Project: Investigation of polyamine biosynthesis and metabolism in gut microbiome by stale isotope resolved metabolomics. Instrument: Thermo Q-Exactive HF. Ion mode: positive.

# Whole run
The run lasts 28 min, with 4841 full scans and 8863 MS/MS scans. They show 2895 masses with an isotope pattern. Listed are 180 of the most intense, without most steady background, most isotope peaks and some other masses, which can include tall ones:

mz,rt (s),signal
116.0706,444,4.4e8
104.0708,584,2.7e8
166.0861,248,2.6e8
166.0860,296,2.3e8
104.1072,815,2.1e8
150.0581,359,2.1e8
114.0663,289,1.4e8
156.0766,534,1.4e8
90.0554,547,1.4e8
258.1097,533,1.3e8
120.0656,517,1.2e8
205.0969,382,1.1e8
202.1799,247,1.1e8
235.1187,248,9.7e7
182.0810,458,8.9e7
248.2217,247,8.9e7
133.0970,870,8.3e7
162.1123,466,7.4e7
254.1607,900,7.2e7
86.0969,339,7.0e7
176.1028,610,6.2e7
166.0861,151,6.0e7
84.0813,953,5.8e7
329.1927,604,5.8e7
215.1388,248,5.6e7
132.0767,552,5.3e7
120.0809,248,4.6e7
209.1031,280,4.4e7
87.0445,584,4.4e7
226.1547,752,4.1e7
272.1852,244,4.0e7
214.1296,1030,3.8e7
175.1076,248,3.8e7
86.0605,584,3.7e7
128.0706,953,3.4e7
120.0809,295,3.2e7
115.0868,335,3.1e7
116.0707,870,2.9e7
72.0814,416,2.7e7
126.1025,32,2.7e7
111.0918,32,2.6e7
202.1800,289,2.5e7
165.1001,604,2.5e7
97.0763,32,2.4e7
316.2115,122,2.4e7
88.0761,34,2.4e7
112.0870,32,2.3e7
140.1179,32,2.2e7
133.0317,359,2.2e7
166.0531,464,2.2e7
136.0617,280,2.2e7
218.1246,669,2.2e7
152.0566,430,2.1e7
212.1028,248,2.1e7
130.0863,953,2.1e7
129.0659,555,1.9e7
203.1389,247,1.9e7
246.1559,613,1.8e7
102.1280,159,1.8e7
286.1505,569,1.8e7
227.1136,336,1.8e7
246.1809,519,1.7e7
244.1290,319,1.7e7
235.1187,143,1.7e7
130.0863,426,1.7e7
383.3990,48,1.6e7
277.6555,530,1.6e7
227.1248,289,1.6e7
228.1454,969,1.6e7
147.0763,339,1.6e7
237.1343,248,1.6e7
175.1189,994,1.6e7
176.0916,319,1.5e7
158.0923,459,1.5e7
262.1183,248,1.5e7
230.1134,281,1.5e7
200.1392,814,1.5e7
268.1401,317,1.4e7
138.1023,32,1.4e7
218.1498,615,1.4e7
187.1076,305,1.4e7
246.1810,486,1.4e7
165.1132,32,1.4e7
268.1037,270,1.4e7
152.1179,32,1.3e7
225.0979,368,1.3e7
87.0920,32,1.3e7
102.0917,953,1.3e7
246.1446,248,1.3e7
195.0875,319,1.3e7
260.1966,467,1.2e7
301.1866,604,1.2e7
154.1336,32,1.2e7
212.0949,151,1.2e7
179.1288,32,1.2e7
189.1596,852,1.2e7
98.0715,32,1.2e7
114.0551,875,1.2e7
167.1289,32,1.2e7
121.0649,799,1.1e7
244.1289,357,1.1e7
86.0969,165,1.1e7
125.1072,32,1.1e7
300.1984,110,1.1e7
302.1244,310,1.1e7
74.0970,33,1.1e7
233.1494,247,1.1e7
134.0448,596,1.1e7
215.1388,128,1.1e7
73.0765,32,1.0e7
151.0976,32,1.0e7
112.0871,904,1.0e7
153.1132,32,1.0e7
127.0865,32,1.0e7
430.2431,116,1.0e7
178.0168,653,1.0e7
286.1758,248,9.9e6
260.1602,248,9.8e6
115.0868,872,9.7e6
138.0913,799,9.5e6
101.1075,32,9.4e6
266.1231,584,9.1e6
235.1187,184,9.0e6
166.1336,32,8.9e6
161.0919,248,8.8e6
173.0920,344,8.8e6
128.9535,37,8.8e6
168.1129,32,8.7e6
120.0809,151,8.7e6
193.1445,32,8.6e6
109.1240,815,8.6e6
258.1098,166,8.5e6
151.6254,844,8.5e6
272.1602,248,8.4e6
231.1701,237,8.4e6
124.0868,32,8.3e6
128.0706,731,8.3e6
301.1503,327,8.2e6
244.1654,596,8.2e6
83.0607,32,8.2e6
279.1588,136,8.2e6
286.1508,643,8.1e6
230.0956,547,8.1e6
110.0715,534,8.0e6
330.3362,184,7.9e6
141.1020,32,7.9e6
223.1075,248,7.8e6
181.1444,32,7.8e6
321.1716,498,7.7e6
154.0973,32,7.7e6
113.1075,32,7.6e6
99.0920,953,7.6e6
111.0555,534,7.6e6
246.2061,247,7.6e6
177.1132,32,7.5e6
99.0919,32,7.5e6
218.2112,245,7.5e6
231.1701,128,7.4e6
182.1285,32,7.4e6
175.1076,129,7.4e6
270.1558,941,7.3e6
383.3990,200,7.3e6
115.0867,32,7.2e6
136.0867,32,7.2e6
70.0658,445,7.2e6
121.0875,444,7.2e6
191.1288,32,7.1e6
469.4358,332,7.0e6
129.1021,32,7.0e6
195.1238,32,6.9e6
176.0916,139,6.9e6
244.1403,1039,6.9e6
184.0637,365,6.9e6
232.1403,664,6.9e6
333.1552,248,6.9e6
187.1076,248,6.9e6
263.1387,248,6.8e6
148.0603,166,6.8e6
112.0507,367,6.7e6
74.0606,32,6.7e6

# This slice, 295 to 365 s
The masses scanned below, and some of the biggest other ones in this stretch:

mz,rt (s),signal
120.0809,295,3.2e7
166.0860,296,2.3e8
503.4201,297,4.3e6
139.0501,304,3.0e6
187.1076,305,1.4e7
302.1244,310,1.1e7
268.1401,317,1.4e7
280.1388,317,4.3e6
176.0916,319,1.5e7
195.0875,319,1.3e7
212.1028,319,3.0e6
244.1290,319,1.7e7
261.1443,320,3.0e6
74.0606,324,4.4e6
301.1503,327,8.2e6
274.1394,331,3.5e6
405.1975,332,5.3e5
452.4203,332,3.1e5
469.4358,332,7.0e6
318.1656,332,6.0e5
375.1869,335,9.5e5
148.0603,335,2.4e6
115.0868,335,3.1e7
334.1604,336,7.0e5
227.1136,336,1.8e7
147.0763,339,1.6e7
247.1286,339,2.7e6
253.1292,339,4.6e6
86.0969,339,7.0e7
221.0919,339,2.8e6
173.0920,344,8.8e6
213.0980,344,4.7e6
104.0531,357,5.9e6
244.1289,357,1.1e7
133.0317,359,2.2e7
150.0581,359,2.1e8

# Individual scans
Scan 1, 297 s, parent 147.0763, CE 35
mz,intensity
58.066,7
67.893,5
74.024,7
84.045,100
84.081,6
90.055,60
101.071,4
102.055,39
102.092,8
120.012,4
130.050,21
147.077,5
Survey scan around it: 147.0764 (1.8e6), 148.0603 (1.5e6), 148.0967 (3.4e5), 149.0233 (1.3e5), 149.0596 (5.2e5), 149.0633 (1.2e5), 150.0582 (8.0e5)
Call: The ion is C5H11N2O3+. Estimated probability 1.00. Likely class: Carboxylic acids and derivatives.
Peak formulas, by exact mass: 58.066 C3H8N+ (loss of C2H3NO3); 74.024 C2H4NO2+ (loss of C3H7NO); 84.045 C4H6NO+ (loss of CH5NO2); 90.055 C3H8NO2+ (loss of C2H3NO); 101.071 C4H9N2O+ (loss of CH2O2); 102.055 C4H8NO2+ (loss of CH3NO); 130.050 C5H8NO3+ (loss of NH3); 147.077 C5H11N2O3+ (precursor)

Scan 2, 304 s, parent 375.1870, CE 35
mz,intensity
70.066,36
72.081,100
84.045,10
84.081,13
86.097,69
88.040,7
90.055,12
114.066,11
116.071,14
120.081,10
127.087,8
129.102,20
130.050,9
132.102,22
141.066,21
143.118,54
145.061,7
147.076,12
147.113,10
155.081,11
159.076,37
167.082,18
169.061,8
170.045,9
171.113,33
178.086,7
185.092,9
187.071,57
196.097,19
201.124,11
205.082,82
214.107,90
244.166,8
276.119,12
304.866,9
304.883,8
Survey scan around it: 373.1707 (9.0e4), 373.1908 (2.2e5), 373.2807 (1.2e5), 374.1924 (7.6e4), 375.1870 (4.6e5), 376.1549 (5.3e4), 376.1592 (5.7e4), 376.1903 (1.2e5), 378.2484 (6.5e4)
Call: Likely formula C15H26N4O7 ([M+H]+, ion C15H27N4O7+). Estimated probability 0.98.
Peak formulas, by exact mass: 70.066 C4H8N+; 72.081 C4H10N+; 84.045 C4H6NO+; 84.081 C5H10N+; 86.097 C5H12N+; 88.040 C3H6NO2+; 90.055 C3H8NO2+; 114.066 C4H8N3O+; 116.071 C5H10NO2+; 120.081 C8H10N+; 127.087 C6H11N2O+; 129.102 C6H13N2O+; 130.050 C5H8NO3+; 132.102 C6H14NO2+; 141.066 C6H9N2O2+; 143.118 C7H15N2O+; 145.061 C5H9N2O3+; 147.076 C5H11N2O3+; 147.113 C6H15N2O2+; 155.081 C7H11N2O2+; 159.076 C6H11N2O3+; 167.082 C8H11N2O2+; 169.061 C7H9N2O3+; 170.045 C7H8NO4+; 171.113 C8H15N2O2+; 178.086 C10H12NO2+; 185.092 C8H13N2O3+; 187.071 C7H11N2O4+; 196.097 C10H14NO3+; 201.124 C9H17N2O3+; 205.082 C7H13N2O5+; 214.107 C10H16NO4+; 244.166 C11H22N3O3+; 276.119 C10H18N3O6+ (loss of C5H9NO)

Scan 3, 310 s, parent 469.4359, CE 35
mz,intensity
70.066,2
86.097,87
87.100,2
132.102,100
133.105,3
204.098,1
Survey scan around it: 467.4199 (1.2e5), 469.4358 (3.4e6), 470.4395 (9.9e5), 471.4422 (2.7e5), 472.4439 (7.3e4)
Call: Tentative composition C28H57N2O3+. Estimated probability 0.87. Likely class: Carboxylic acids and derivatives.
Peak formulas, by exact mass: 86.097 C5H12N+; 132.102 C6H14NO2+

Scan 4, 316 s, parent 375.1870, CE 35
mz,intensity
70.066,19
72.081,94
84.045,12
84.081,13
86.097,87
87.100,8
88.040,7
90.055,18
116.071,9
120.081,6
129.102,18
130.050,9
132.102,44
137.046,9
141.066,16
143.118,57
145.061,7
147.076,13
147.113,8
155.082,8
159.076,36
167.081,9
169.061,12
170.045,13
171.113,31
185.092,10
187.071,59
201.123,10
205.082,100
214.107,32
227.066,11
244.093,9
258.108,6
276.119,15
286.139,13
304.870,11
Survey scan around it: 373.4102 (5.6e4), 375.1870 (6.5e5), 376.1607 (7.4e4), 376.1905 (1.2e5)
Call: Likely formula C15H26N4O7 ([M+H]+, ion C15H27N4O7+). Estimated probability 0.99.
Peak formulas, by exact mass: 70.066 C4H8N+; 72.081 C4H10N+; 84.045 C4H6NO+; 84.081 C5H10N+; 86.097 C5H12N+; 88.040 C3H6NO2+; 90.055 C3H8NO2+; 116.071 C5H10NO2+; 120.081 C8H10N+; 129.102 C6H13N2O+; 130.050 C5H8NO3+; 132.102 C6H14NO2+; 137.046 C5H5N4O+; 141.066 C6H9N2O2+; 143.118 C7H15N2O+; 145.061 C5H9N2O3+; 147.076 C5H11N2O3+; 147.113 C6H15N2O2+; 155.082 C7H11N2O2+; 159.076 C6H11N2O3+; 167.081 C8H11N2O2+; 169.061 C7H9N2O3+; 170.045 C7H8NO4+; 171.113 C8H15N2O2+; 185.092 C8H13N2O3+; 187.071 C7H11N2O4+; 201.123 C9H17N2O3+; 205.082 C7H13N2O5+; 214.107 C10H16NO4+; 227.066 C9H11N2O5+; 244.093 C9H14N3O5+; 258.108 C10H16N3O5+; 276.119 C10H18N3O6+ (loss of C5H9NO)

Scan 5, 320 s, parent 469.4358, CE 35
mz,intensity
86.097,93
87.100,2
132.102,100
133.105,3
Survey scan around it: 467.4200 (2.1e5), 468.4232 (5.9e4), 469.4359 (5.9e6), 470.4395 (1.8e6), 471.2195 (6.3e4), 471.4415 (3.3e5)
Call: Tentative composition C28H57N2O3+. Estimated probability 0.87.
Peak formulas, by exact mass: 86.097 C5H12N+; 132.102 C6H14NO2+

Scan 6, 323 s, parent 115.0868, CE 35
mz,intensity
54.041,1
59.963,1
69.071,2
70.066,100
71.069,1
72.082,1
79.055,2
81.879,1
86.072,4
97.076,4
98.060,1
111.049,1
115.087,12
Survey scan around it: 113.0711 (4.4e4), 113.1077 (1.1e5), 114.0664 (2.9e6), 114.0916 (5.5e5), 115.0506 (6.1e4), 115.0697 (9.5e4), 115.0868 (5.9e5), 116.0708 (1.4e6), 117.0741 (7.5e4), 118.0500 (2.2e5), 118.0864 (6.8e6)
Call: Likely formula C5H10N2O ([M+H]+, ion C5H11N2O+). Estimated probability 0.89. Likely class: Carboxylic acids and derivatives.
Candidates, with the chance of each: 0.21 3-aminopiperidin-2-one, NC1CCCNC1=O as [M+H]+; 0.06 prolinamide, NC(=O)C1CCCN1 as [M+H]+; 0.05 Ornithine, NCCCC(N)C(=O)O as [M+H-H2O]+; 0.68 other
Peak formulas, by exact mass: 70.066 C4H8N+ (loss of CH3NO); 115.087 C5H11N2O+ (precursor)

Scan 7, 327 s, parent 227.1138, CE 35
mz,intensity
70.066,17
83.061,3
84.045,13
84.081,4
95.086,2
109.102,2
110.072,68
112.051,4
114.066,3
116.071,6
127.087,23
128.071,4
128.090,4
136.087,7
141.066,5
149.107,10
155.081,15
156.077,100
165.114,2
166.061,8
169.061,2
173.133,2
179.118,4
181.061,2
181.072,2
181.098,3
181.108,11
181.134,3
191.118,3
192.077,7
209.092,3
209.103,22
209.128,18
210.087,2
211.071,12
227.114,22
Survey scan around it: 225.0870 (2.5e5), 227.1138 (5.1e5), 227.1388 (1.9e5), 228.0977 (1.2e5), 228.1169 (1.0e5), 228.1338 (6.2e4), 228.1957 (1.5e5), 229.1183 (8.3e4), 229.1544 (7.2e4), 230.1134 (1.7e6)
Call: [M+H]+ of C9H14N4O3; a weak lead is Alanylhistidine, CC(N)C(=O)NC(Cc1cnc[nH]1)C(=O)O or something close to it. Estimated probability 0.61. Likely class: Carboxylic acids and derivatives.
Peak formulas, by exact mass: 70.066 C4H8N+; 84.045 C4H6NO+; 84.081 C5H10N+; 110.072 C5H8N3+; 116.071 C5H10NO2+; 127.087 C6H11N2O+; 128.071 C6H10NO2+ (loss of C3H5N3O); 136.087 C7H10N3+ (loss of C2H5NO3); 141.066 C6H9N2O2+ (loss of C3H6N2O); 155.081 C7H11N2O2+ (loss of C2H4N2O); 156.077 C6H10N3O2+ (loss of C3H5NO); 166.061 C7H8N3O2+ (loss of C2H7NO); 181.108 C8H13N4O+ (loss of CH2O2); 192.077 C9H10N3O2+ (loss of H2O + NH3); 209.103 C9H13N4O2+ (loss of H2O); 227.114 C9H15N4O3+ (precursor)

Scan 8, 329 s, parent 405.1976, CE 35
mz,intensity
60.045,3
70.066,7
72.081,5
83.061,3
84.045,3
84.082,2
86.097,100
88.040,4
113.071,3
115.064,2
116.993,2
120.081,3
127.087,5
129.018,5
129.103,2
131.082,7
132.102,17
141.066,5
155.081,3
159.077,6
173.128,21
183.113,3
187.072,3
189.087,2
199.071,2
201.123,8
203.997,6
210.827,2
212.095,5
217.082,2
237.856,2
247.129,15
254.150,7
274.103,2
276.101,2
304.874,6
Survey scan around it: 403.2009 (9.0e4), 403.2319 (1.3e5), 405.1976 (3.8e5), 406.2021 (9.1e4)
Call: Likely formula C16H28N4O8 ([M+H]+, ion C16H29N4O8+). Estimated probability 0.90. Likely class: Polypeptides.
Peak formulas, by exact mass: 70.066 C4H8N+; 72.081 C4H10N+; 86.097 C5H12N+; 127.087 C6H11N2O+; 129.018 C5H5O4+; 131.082 C5H11N2O2+; 132.102 C6H14NO2+; 141.066 C6H9N2O2+; 159.077 C6H11N2O3+; 173.128 C8H17N2O2+; 201.123 C9H17N2O3+; 247.129 C10H19N2O5+; 254.150 C12H20N3O3+

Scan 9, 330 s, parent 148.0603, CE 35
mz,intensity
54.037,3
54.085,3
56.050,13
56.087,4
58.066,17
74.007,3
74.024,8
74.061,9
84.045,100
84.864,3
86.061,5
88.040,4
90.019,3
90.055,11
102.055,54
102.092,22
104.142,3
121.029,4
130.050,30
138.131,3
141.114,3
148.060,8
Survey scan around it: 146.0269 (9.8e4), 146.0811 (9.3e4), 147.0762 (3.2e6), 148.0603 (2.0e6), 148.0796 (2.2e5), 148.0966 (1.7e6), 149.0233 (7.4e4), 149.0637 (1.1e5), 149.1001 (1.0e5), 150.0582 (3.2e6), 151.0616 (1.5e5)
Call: The ion is C5H10NO4+. Estimated probability 1.00. Likely class: Carboxylic acids and derivatives. May be an in-source fragment.
Peak formulas, by exact mass: 56.050 C3H6N+ (loss of C2H4O4); 58.066 C3H8N+ (loss of C2H2O4); 74.024 C2H4NO2+ (loss of C3H6O2); 74.061 C3H8NO+ (loss of C2H2O3); 84.045 C4H6NO+ (loss of CH2O2 + H2O); 86.061 C4H8NO+ (loss of CH2O3); 88.040 C3H6NO2+ (loss of C2H4O2); 90.055 C3H8NO2+ (loss of C2H2O2); 102.055 C4H8NO2+ (loss of CH2O2); 130.050 C5H8NO3+ (loss of H2O); 148.060 C5H10NO4+ (precursor)

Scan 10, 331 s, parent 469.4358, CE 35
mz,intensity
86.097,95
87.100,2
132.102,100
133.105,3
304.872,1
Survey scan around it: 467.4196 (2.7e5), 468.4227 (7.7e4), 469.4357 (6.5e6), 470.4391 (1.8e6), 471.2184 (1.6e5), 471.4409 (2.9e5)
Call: Tentative composition C28H57N2O3+. Estimated probability 0.87. Likely class: Carboxylic acids and derivatives.
Peak formulas, by exact mass: 86.097 C5H12N+; 132.102 C6H14NO2+

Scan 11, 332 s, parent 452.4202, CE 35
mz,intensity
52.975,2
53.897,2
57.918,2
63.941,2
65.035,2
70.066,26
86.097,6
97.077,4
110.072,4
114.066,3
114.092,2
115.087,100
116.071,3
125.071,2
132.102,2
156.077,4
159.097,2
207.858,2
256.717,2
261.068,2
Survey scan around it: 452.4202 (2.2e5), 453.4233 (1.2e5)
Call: Tentative composition C27H54N3O2+. Estimated probability 0.71.
Candidates for C27H53N3O2 [M+H]+, with the chance of each: 0.11 CCCCCCCCC=CCCCCCCCCCCCC(=O)NC(CCCN)C(N)=O (in silico); 0.05 CCCCCCCCC=CCCCCCCCCCCCC(=O)NC(=O)C(N)CCCN (in silico); 0.84 other
Peak formulas, by exact mass: 70.066 C4H8N+; 86.097 C5H12N+; 115.087 C5H11N2O+; 156.077 C6H10N3O2+

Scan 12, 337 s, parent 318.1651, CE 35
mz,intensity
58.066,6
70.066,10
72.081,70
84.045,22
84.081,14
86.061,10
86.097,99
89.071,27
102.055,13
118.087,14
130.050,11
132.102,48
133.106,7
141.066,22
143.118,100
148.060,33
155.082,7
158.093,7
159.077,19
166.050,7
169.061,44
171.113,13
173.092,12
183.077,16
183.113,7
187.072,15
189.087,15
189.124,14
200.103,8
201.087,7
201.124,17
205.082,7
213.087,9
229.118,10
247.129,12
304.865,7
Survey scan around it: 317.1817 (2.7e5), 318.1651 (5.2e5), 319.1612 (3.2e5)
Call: Likely formula C13H23N3O6 ([M+H]+, ion C13H24N3O6+). Estimated probability 0.95.
Peak formulas, by exact mass: 58.066 C3H8N+; 70.066 C4H8N+; 72.081 C4H10N+; 84.045 C4H6NO+; 84.081 C5H10N+; 86.061 C4H8NO+; 86.097 C5H12N+; 89.071 C3H9N2O+; 102.055 C4H8NO2+; 118.087 C5H12NO2+; 130.050 C5H8NO3+; 132.102 C6H14NO2+; 141.066 C6H9N2O2+; 143.118 C7H15N2O+; 148.060 C5H10NO4+; 155.082 C7H11N2O2+; 158.093 C6H12N3O2+; 159.077 C6H11N2O3+; 166.050 C8H8NO3+; 169.061 C7H9N2O3+; 171.113 C8H15N2O2+; 173.092 C7H13N2O3+; 183.077 C8H11N2O3+; 183.113 C9H15N2O2+; 187.072 C7H11N2O4+; 189.087 C7H13N2O4+; 189.124 C8H17N2O3+; 200.103 C8H14N3O3+; 201.087 C8H13N2O4+; 201.124 C9H17N2O3+; 205.082 C7H13N2O5+; 213.087 C9H13N2O4+; 229.118 C10H17N2O4+ (loss of C3H7NO2); 247.129 C10H19N2O5+ (loss of C3H5NO)

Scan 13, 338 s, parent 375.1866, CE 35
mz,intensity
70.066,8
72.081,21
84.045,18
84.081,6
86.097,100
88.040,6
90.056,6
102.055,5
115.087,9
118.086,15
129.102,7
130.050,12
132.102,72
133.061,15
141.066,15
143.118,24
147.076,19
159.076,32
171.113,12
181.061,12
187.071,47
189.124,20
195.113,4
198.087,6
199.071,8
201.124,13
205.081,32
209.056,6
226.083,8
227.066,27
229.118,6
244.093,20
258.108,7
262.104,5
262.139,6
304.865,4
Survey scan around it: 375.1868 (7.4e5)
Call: Likely formula C15H26N4O7 ([M+H]+, ion C15H27N4O7+). Estimated probability 0.98.
Peak formulas, by exact mass: 70.066 C4H8N+; 72.081 C4H10N+; 84.045 C4H6NO+; 84.081 C5H10N+; 86.097 C5H12N+; 88.040 C3H6NO2+; 90.056 C3H8NO2+; 102.055 C4H8NO2+; 115.087 C5H11N2O+; 118.086 C5H12NO2+; 129.102 C6H13N2O+; 130.050 C5H8NO3+; 132.102 C6H14NO2+; 133.061 C4H9N2O3+; 141.066 C6H9N2O2+; 143.118 C7H15N2O+; 147.076 C5H11N2O3+; 159.076 C6H11N2O3+; 171.113 C8H15N2O2+; 181.061 C8H9N2O3+; 187.071 C7H11N2O4+; 189.124 C8H17N2O3+; 195.113 C10H15N2O2+; 198.087 C8H12N3O3+; 199.071 C8H11N2O4+; 201.124 C9H17N2O3+; 205.081 C7H13N2O5+; 226.083 C9H12N3O4+; 227.066 C9H11N2O5+; 229.118 C10H17N2O4+; 244.093 C9H14N3O5+; 262.104 C9H16N3O6+; 262.139 C10H20N3O5+

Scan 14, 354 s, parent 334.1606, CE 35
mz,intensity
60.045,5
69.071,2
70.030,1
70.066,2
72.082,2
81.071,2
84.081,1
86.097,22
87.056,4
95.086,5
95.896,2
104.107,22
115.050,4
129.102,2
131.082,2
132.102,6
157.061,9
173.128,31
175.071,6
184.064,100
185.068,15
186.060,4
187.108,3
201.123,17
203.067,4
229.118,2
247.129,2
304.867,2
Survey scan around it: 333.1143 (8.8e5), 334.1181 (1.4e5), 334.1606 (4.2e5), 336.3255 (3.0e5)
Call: Likely formula C13H23N3O7 ([M+H]+, ion C13H24N3O7+). Estimated probability 1.00. Likely class: Polypeptides.
Candidates for C13H23N3O7 [M+H]+, with the chance of each: 0.10 Ser-Asp-Leu, CC(C)CC(NC(=O)C(CC(=O)O)NC(=O)C(N)CO)C(=O)O; 0.90 other
Peak formulas, by exact mass: 60.045 C2H6NO+; 86.097 C5H12N+; 95.086 C7H11+; 104.107 C5H14NO+; 115.050 C4H7N2O2+; 132.102 C6H14NO2+; 157.061 C6H9N2O3+; 173.128 C8H17N2O2+; 175.071 C6H11N2O4+; 184.064 C11H8N2O+•; 201.123 C9H17N2O3+; 203.067 C7H11N2O5+

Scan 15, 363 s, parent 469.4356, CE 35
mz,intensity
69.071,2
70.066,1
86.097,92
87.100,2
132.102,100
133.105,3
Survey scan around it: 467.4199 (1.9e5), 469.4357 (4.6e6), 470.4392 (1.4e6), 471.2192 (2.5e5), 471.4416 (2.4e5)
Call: Tentative composition C28H57N2O3+. Estimated probability 0.87. Likely class: Carboxylic acids and derivatives.
Peak formulas, by exact mass: 86.097 C5H12N+; 132.102 C6H14NO2+

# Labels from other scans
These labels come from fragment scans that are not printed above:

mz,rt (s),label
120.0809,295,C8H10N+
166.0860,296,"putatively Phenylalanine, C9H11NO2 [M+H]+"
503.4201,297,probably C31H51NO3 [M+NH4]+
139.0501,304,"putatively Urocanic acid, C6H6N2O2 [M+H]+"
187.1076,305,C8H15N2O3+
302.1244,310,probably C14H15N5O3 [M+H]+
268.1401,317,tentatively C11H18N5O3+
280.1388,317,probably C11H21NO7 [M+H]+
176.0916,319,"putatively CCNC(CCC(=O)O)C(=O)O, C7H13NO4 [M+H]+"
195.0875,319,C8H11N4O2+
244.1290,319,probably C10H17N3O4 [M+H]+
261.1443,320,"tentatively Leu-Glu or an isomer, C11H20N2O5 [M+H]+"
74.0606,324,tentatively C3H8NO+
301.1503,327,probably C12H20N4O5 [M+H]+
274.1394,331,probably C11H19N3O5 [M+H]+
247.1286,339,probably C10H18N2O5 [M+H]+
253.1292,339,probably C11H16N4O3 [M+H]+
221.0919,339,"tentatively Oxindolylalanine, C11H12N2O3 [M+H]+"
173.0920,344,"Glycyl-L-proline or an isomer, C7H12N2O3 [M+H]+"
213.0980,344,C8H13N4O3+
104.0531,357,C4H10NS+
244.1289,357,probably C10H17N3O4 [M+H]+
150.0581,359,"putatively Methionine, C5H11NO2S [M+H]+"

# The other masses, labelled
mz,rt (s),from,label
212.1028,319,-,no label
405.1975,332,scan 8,probably C16H28N4O8 [M+H]+
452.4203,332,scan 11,tentatively C27H54N3O2+
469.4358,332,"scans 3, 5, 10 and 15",tentatively C28H57N2O3+
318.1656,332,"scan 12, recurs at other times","probably C13H23N3O6 [M+H]+ (perhaps background, or a peak's tail)"
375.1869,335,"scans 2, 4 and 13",probably C15H26N4O7 [M+H]+
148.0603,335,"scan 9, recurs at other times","C5H10NO4+ (perhaps background, or a peak's tail)"
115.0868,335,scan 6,probably C5H10N2O [M+H]+
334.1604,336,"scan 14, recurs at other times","probably C13H23N3O7 [M+H]+ (perhaps background, or a peak's tail)"
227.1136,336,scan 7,"tentatively Alanylhistidine or an isomer, C9H14N4O3 [M+H]+"
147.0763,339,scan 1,C5H11N2O3+
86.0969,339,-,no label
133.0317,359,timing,probably [M+H-NH3]+ of the molecule that gives 150.0581 (putatively Methionine)

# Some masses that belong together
- At 359 s, 2 masses probably come from one molecule, putatively Methionine (C5H11NO2S): 150.0581 [M+H]+ and 133.0317 [M+H-NH3]+.